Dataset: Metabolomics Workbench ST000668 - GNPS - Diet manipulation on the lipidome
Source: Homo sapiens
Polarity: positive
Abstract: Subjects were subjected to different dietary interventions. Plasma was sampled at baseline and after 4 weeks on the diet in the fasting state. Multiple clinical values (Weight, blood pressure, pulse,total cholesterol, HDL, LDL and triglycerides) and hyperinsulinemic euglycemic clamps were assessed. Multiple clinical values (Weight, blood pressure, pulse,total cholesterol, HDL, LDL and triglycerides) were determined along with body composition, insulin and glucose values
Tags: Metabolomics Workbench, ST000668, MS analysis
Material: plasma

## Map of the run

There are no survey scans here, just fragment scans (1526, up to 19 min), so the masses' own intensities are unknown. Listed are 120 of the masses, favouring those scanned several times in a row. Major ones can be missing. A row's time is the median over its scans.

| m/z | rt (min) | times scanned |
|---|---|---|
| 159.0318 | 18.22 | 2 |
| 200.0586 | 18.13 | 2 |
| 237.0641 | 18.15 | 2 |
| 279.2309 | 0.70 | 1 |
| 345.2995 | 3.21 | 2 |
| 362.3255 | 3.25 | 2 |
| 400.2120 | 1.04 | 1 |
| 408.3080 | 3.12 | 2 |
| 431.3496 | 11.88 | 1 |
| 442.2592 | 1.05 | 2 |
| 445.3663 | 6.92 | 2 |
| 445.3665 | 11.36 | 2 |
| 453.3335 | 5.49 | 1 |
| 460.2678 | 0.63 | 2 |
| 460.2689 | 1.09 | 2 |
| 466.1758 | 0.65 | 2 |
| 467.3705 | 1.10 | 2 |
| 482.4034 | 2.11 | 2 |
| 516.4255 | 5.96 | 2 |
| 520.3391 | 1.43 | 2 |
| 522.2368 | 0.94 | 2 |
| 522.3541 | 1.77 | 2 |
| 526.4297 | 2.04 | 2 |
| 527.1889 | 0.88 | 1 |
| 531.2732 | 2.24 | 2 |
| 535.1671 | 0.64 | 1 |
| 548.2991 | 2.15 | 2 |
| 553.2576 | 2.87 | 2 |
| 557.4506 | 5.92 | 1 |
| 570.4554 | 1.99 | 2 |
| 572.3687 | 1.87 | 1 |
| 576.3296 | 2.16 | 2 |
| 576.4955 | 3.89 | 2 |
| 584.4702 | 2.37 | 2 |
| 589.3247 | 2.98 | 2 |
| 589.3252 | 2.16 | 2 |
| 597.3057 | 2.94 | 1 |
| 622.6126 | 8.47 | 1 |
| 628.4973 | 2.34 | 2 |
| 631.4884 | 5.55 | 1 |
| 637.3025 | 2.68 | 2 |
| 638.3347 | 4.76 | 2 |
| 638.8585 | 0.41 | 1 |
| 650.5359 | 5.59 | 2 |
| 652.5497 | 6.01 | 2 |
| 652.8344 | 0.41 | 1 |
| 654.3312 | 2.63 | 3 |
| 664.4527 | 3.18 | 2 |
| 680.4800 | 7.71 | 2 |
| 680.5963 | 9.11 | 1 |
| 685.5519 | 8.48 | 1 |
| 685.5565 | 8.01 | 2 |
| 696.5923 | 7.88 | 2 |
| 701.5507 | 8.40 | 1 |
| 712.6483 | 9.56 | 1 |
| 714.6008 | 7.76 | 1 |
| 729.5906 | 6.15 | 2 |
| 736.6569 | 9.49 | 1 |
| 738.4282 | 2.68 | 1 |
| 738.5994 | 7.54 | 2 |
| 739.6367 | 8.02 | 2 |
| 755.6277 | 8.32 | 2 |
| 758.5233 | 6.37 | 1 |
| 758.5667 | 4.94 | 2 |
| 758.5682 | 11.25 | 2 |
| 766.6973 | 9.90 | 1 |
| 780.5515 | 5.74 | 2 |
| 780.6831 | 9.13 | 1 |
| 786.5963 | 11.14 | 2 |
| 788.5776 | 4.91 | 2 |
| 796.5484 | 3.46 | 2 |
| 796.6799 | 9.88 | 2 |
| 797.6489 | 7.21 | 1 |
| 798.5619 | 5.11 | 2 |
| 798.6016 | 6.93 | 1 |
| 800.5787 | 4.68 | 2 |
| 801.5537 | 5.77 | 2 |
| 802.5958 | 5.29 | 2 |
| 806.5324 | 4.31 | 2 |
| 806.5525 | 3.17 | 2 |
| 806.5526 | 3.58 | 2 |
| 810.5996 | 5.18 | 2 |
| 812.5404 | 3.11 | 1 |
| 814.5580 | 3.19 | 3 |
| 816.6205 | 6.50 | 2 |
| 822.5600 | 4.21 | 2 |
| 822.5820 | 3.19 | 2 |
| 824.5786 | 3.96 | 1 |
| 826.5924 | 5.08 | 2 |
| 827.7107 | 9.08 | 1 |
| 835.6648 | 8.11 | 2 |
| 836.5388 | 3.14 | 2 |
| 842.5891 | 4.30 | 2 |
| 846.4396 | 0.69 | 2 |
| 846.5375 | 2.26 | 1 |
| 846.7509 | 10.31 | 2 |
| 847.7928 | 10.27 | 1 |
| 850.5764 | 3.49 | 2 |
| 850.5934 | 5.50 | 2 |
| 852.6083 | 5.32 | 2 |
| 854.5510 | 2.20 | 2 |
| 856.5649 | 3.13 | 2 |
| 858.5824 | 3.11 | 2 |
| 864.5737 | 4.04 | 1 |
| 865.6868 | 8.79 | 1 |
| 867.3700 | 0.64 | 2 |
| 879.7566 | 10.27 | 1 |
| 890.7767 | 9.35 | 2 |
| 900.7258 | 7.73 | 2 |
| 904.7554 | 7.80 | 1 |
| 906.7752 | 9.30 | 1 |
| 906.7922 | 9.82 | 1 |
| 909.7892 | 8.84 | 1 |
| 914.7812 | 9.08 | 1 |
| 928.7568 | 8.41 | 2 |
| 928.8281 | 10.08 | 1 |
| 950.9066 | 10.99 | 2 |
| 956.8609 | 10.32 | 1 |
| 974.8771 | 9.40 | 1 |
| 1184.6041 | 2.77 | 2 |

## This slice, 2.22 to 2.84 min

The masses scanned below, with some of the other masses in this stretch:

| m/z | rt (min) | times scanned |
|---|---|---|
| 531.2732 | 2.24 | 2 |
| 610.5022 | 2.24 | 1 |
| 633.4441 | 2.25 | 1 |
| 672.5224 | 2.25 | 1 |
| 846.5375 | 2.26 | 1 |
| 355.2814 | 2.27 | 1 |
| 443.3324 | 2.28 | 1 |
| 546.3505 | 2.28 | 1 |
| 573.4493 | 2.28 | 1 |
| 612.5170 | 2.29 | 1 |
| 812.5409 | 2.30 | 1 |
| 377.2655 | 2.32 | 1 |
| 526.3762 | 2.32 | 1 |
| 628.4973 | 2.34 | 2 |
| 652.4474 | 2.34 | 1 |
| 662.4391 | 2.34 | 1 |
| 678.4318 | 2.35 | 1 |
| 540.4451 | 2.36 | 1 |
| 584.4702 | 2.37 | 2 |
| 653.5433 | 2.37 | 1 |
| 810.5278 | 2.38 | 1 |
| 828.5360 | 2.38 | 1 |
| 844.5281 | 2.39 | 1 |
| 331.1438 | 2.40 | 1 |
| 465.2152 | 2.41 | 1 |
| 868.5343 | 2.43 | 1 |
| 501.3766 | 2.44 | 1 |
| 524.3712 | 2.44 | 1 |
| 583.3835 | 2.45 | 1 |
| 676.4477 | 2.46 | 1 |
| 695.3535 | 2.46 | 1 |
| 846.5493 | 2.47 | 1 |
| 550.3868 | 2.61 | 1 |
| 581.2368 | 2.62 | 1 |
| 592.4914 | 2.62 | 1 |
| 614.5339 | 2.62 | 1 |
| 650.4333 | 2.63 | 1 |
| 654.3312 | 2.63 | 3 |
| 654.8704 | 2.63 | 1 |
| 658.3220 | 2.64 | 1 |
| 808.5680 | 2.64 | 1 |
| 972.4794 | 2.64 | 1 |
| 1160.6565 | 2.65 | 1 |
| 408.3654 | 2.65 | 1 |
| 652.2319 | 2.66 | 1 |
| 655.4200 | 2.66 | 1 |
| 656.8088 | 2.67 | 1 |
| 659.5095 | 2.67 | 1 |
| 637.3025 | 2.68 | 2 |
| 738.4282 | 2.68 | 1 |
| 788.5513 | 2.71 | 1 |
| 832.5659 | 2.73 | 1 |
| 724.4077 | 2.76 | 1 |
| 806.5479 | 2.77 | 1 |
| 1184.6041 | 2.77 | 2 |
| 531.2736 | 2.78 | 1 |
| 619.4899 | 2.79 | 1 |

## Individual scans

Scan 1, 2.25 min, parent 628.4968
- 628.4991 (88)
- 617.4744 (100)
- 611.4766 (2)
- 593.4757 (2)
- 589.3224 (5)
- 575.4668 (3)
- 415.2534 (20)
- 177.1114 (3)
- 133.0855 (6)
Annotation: Best ion formula, uncertain: C32H70NO10+. A better scan would help confirm this.

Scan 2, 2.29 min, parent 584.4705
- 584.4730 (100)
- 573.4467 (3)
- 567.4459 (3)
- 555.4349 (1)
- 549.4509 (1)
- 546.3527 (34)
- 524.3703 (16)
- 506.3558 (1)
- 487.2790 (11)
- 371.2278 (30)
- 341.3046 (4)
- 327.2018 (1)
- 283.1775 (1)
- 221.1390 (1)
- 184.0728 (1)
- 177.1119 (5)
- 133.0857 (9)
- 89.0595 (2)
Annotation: Composition C30H66NO9+; not identified further.

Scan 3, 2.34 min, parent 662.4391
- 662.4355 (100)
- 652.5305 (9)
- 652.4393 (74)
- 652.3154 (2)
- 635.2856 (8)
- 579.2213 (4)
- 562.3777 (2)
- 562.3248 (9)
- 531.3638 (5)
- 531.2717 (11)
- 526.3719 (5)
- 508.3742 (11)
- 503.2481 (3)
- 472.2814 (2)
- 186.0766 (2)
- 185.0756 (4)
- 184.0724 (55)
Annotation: Best ion formula, uncertain: C34H65NO9P+.

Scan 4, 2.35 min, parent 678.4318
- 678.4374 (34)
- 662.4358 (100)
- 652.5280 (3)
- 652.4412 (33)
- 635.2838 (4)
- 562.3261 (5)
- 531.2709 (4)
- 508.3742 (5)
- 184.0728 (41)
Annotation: Best ion formula, uncertain: C34H65NO10P+.

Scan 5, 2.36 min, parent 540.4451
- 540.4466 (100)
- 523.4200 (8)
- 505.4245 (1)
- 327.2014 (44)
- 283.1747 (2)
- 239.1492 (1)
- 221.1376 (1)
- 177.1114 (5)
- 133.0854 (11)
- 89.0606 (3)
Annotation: C28H62NO8+; most likely C28H58O8 as [M+NH4]+. No structure assigned. (p = 0.87).
Candidates for C28H58O8 [M+NH4]+, with the chance of each:
0.26 CCCCCCCCCCCCCCOCCOCCOCCOCCOCCOCCOCCO
0.06 CCCCCCCCCCCCC(C)OCCOCCOCCOCCOCCOCCOCCO (in silico)
0.68 other
Peak formulas, by exact mass:
m/z 327.2014 C14H31O8+
m/z 523.4200 C28H59O8+
m/z 540.4466 precursor

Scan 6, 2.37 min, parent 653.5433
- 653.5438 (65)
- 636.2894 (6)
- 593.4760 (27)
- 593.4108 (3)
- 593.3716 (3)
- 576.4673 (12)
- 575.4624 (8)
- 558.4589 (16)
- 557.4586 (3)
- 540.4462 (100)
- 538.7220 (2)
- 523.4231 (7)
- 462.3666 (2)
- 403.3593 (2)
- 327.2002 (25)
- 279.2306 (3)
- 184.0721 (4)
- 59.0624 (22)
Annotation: Best ion formula, uncertain: C38H73N2O6+. This ion alone may not settle the call. (p = 0.77).
Peak formulas, by exact mass:
m/z 575.4624 C36H63O5+
m/z 593.4760 C36H65O6+
m/z 653.5438 precursor

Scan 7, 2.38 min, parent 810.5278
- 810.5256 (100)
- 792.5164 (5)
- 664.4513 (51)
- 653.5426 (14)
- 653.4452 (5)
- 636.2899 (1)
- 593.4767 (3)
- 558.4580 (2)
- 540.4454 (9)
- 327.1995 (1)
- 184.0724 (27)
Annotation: Best ion formula, uncertain: C44H77NO10P+. (p = 0.70). Likely class: Glycerophospholipids.
Peak formulas, by exact mass:
m/z 184.0724 C5H15NO4P+
m/z 593.4767 C36H65O6+
m/z 792.5164 C44H75NO9P+
m/z 810.5256 precursor

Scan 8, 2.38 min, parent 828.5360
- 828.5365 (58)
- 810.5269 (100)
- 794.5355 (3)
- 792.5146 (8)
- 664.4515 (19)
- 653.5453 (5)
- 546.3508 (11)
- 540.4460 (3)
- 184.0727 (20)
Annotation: Best ion formula, uncertain: C44H79NO11P+. This ion alone may not settle the call. (p = 0.59).
Peak formulas, by exact mass:
m/z 184.0727 C5H15NO4P+
m/z 653.5453 C43H73O4+
m/z 792.5146 C44H75NO9P+
m/z 810.5269 C44H77NO10P+
m/z 828.5365 precursor

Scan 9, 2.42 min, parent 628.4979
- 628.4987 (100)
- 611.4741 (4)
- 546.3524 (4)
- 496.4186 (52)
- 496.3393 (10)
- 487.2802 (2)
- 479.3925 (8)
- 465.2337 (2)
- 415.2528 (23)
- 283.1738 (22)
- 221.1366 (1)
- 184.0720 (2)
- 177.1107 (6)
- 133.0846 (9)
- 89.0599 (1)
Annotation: Best ion formula, uncertain: C32H70NO10+. (p = 0.77).
Peak formulas, by exact mass:
m/z 133.0846 C6H13O3+
m/z 177.1107 C8H17O4+
m/z 283.1738 C12H27O7+
m/z 415.2528 C18H39O10+
m/z 479.3925 C26H55O7+
m/z 611.4741 C32H67O10+
m/z 628.4987 precursor

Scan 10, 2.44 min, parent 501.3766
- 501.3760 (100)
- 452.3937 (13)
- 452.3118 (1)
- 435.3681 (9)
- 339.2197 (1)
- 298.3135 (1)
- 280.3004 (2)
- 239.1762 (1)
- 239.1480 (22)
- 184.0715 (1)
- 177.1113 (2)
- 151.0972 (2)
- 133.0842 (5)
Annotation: C26H54NaO7+; most likely C26H54O7 as [M+Na]+. No structure assigned. This ion alone may not settle the call. (p = 0.89).
Peak formulas, by exact mass:
m/z 151.0972 C6H15O4+
m/z 239.1480 C10H23O6+
m/z 435.3681 C24H51O6+
m/z 501.3760 precursor

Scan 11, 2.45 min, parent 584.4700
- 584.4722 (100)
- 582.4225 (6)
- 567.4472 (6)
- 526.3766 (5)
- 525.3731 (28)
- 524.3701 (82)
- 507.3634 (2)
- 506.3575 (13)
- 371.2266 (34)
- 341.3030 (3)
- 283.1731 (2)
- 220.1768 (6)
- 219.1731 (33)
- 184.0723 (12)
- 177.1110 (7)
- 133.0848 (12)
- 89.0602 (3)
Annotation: Best ion formula, uncertain: C30H66NO9+. A better scan would help confirm this.

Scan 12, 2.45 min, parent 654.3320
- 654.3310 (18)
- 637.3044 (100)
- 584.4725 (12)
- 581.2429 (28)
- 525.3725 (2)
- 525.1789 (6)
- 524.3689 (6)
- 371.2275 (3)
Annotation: Tentatively CC(C)(C)c1ccc(OP2(=O)OCC3(CO2)COP(=O)(Oc2ccc(C(C)(C)C)cc2C(C)(C)C)OC3)c(C(C)(C)C)c1 (C33H50O8P2, [M+NH4]+). (p = 0.61).
Candidates for C33H50O8P2 [M+NH4]+, with the chance of each:
0.61 CC(C)(C)c1ccc(OP2(=O)OCC3(CO2)COP(=O)(Oc2ccc(C(C)(C)C)cc2C(C)(C)C)OC3)c(C(C)(C)C)c1
0.39 other
Peak formulas, by exact mass:
m/z 525.1789 C25H35O8P2+
m/z 581.2429 C29H43O8P2+
m/z 637.3044 C33H51O8P2+
m/z 654.3310 precursor

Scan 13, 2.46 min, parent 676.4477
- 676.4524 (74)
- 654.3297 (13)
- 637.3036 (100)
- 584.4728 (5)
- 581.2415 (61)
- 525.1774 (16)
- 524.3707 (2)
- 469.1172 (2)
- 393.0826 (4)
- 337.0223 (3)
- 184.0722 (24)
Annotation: Best ion formula, uncertain: C35H67NO9P+. Much of the strong signal is not assigned to this ion.

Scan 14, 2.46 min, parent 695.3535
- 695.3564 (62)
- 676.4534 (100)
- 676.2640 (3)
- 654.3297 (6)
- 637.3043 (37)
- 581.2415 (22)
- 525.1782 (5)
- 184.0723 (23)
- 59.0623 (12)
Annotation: Best ion formula, uncertain: C35H57N2O8P2+. This ion alone may not settle the call.

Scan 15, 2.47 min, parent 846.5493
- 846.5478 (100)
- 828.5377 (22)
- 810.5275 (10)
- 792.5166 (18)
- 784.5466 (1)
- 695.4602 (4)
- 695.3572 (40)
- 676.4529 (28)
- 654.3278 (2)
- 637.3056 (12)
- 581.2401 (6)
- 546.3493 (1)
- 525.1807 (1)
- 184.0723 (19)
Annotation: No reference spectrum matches. Formula: undetermined. Losses from the precursor: H2O to 828.5377, 2 H2O to 810.5275, 3 H2O to 792.5166.

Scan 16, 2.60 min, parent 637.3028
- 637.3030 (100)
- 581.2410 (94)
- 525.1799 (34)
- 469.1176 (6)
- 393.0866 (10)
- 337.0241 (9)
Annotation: Comes out with scan 12, and the two masses fit one molecule, C33H50O8P2, as [M+NH4]+ there and [M+H]+ here. So this ion is probably C33H51O8P2+.
Peak formulas, by exact mass:
m/z 393.0866 C15H23O8P2+
m/z 469.1176 C21H27O8P2+
m/z 525.1799 C25H35O8P2+
m/z 581.2410 C29H43O8P2+
m/z 637.3030 precursor

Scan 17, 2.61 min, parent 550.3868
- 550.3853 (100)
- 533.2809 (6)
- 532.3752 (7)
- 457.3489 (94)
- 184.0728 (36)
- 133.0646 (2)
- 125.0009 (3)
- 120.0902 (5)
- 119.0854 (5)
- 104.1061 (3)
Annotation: lysophosphatidylcholine; LPC 20:1; C28H56NO7P; [M+H]+.
Peak formulas, by exact mass:
m/z 119.0854 C9H11+
m/z 184.0728 C5H15NO4P+
m/z 532.3752 C28H55NO6P+
m/z 550.3853 precursor

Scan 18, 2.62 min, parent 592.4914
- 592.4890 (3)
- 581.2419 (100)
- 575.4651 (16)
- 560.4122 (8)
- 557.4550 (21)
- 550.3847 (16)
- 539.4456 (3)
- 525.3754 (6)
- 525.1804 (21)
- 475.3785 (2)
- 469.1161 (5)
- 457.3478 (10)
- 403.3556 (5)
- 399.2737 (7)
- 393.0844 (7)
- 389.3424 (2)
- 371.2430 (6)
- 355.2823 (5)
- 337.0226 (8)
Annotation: Best ion formula, uncertain: C36H66NO5+. A better scan would help confirm this. Much of the strong signal is not assigned to this ion.

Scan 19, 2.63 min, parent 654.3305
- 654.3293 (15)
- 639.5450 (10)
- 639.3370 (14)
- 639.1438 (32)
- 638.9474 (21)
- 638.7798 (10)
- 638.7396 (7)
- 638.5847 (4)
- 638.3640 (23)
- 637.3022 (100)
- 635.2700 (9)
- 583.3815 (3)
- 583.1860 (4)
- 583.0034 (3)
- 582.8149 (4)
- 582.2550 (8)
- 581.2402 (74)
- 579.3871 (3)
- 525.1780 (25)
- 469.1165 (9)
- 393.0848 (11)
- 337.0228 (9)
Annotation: Best ion formula, uncertain: C33H54NO8P2+. This spectrum alone may not be enough to confirm it. (p = 0.66).
Candidates for C33H50O8P2 [M+NH4]+, with the chance of each:
0.34 CC(C)(C)c1ccc(OP2(=O)OCC3(CO2)COP(=O)(Oc2ccc(C(C)(C)C)cc2C(C)(C)C)OC3)c(C(C)(C)C)c1
0.66 other
Peak formulas, by exact mass:
m/z 337.0228 C11H15O8P2+
m/z 393.0848 C15H23O8P2+
m/z 469.1165 C21H27O8P2+
m/z 525.1780 C25H35O8P2+
m/z 581.2402 C29H43O8P2+
m/z 637.3022 C33H51O8P2+
m/z 654.3293 precursor

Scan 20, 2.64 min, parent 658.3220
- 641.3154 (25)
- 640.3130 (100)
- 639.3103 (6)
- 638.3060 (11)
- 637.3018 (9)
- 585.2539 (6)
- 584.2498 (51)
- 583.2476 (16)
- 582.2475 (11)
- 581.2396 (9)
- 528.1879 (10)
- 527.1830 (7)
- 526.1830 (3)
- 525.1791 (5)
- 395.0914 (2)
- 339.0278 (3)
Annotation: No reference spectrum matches. Formula: undetermined. Losses from the precursor: H2O to 640.3130.

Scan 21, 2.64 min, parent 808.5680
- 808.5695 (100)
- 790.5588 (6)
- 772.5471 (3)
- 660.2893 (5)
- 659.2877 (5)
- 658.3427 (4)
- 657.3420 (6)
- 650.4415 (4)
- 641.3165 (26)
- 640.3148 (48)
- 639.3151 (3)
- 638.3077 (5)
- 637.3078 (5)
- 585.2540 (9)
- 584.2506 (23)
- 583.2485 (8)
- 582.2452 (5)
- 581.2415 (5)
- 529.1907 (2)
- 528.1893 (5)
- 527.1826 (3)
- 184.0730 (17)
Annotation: Best ion formula, uncertain: C42H83NO11P+.

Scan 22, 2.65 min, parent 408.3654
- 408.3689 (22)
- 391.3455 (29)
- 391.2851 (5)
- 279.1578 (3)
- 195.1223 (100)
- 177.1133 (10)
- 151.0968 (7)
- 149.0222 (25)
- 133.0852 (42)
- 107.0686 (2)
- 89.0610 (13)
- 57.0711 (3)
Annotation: Tentatively 2-[2-[2-(2-tetradecoxyethoxy)ethoxy]ethoxy]ethanol, CCCCCCCCCCCCCCOCCOCCOCCOCCO or a related isomer (C22H46O5, [M+NH4]+). (p = 0.60). Likely class: Organooxygen compounds.
Peak formulas, by exact mass:
m/z 151.0968 C6H15O4+
m/z 195.1223 C8H19O5+
m/z 408.3689 precursor

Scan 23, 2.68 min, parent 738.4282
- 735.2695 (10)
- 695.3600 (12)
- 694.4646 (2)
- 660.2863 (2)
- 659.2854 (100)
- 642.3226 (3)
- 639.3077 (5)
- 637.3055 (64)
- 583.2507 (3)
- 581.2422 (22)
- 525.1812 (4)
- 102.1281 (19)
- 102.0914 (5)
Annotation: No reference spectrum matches. Formula: undetermined. By mass alone: 102.1281 C6H16N+, 102.0914 C5H12NO+.

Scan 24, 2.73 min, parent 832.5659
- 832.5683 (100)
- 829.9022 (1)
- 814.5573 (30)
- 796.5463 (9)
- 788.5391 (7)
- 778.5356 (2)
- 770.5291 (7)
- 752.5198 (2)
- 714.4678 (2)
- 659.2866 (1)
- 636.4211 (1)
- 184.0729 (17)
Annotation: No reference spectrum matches. Formula: undetermined. Losses from the precursor: H2O to 814.5573, 2 H2O to 796.5463.

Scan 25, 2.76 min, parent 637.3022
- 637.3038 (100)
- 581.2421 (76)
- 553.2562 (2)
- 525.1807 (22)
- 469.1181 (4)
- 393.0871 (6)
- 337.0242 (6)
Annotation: This mass peaks at the same time as that of scan 12, and the two masses fit one molecule, C33H50O8P2, as [M+NH4]+ there and [M+H]+ here. The ion is then C33H51O8P2+.
Peak formulas, by exact mass:
m/z 393.0871 C15H23O8P2+
m/z 469.1181 C21H27O8P2+
m/z 525.1807 C25H35O8P2+
m/z 581.2421 C29H43O8P2+
m/z 637.3038 precursor

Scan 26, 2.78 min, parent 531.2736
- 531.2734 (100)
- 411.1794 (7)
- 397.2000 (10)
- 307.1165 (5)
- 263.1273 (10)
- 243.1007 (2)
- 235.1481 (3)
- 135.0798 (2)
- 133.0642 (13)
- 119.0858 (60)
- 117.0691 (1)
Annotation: Best ion formula, uncertain: C33H39O6+. This ion alone may not settle the call. (p = 0.73).
Peak formulas, by exact mass:
m/z 119.0858 C9H11+
m/z 133.0642 C9H9O+
m/z 235.1481 C18H19+
m/z 263.1273 C15H19O4+
m/z 307.1165 C16H19O6+
m/z 397.2000 C24H29O5+
m/z 411.1794 C24H27O6+
m/z 531.2734 precursor

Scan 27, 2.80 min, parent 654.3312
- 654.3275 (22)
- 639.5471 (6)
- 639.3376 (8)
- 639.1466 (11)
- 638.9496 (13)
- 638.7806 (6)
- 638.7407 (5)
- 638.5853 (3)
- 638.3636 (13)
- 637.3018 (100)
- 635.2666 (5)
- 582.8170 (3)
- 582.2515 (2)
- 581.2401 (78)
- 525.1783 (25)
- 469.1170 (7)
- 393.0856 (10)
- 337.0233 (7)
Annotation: Tentatively CC(C)(C)c1ccc(OP2(=O)OCC3(CO2)COP(=O)(Oc2ccc(C(C)(C)C)cc2C(C)(C)C)OC3)c(C(C)(C)C)c1 (C33H50O8P2, [M+NH4]+). (p = 0.62).
Candidates for C33H50O8P2 [M+NH4]+, with the chance of each:
0.62 CC(C)(C)c1ccc(OP2(=O)OCC3(CO2)COP(=O)(Oc2ccc(C(C)(C)C)cc2C(C)(C)C)OC3)c(C(C)(C)C)c1
0.38 other
Peak formulas, by exact mass:
m/z 393.0856 C15H23O8P2+
m/z 469.1170 C21H27O8P2+
m/z 525.1783 C25H35O8P2+
m/z 581.2401 C29H43O8P2+
m/z 637.3018 C33H51O8P2+
m/z 654.3275 precursor

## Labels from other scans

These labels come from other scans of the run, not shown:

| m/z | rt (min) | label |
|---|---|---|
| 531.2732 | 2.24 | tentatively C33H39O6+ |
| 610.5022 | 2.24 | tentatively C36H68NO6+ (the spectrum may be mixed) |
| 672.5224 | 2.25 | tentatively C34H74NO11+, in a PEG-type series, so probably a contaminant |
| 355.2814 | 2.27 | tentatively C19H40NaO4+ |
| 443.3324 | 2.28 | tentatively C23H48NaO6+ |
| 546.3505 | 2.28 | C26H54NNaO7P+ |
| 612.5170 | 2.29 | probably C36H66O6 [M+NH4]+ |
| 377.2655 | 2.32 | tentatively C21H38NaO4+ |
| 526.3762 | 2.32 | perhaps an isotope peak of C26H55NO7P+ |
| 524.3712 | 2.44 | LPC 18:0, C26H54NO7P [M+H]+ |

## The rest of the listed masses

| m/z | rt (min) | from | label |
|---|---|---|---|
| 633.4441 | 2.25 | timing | probably [M+K]+ of the molecule that gives 612.5170 (C36H66O6) |
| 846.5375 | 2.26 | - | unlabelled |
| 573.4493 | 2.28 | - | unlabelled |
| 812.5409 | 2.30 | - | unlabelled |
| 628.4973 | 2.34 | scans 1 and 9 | tentatively C32H70NO10+, in a PEG-type series, so probably a contaminant |
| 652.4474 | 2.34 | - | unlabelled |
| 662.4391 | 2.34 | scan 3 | tentatively C34H65NO9P+ |
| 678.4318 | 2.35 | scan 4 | tentatively C34H65NO10P+ |
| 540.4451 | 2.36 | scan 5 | probably C28H58O8 [M+NH4]+, in a PEG-type series, so probably a contaminant |
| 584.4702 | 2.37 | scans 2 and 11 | probably C30H66NO9+, in a PEG-type series, so probably a contaminant |
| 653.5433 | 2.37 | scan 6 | tentatively C38H73N2O6+ |
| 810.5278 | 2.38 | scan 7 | tentatively C44H77NO10P+ |
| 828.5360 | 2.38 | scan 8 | tentatively C44H79NO11P+ |
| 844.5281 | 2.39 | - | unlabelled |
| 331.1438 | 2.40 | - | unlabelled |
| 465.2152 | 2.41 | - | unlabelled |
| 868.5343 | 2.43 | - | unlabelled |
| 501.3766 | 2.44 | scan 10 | probably C26H54O7 [M+Na]+ |
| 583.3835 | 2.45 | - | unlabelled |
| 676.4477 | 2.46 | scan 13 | tentatively C35H67NO9P+ (the spectrum may be mixed) |
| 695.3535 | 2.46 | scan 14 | tentatively C35H57N2O8P2+ |
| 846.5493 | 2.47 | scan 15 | unlabelled |
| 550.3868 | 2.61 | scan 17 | LPC 20:1, C28H56NO7P [M+H]+ |
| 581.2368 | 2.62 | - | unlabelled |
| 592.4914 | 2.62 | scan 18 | tentatively C36H66NO5+ (the spectrum may be mixed) |
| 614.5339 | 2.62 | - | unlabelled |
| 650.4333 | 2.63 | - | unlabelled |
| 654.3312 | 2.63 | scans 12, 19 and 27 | tentatively CC(C)(C)c1ccc(OP2(=O)OCC3(CO2)COP(=O)(Oc2ccc(C(C)(C)C)cc2C(C)(C)C)OC3)c(C(C)(C)C)c1, C33H50O8P2 [M+NH4]+, usually a lab contaminant |
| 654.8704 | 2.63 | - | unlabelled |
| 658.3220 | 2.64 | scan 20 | unlabelled |
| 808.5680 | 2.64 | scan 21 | tentatively C42H83NO11P+ |
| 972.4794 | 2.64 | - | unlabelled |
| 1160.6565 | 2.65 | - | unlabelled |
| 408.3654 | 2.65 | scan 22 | tentatively 2-[2-[2-(2-tetradecoxyethoxy)ethoxy]ethoxy]ethanol or an isomer, C22H46O5 [M+NH4]+, usually a lab contaminant |
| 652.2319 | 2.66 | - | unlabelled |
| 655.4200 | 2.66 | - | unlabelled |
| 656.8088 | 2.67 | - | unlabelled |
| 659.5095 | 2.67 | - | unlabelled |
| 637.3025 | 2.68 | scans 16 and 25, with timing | probably [M+H]+ of the molecule that gives 654.3312 (C33H50O8P2), usually a lab contaminant |
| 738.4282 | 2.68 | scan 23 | unlabelled |
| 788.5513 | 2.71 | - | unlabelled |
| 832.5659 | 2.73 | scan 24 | unlabelled |
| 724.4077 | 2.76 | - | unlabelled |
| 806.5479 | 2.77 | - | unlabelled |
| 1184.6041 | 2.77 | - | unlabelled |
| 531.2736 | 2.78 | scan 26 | tentatively C33H39O6+ |
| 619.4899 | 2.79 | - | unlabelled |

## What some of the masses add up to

- At 2.29 min, 2 masses probably come from one molecule, C36H66O6: 612.5170 [M+NH4]+ and 633.4441 [M+K]+.
- At 2.63 min, 2 masses probably come from one molecule, tentatively CC(C)(C)c1ccc(OP2(=O)OCC3(CO2)COP(=O)(Oc2ccc(C(C)(C)C)cc2C(C)(C)C)OC3)c(C(C)(C)C)c1 (C33H50O8P2), usually a lab contaminant: 654.3312 [M+NH4]+ and 637.3025 [M+H]+.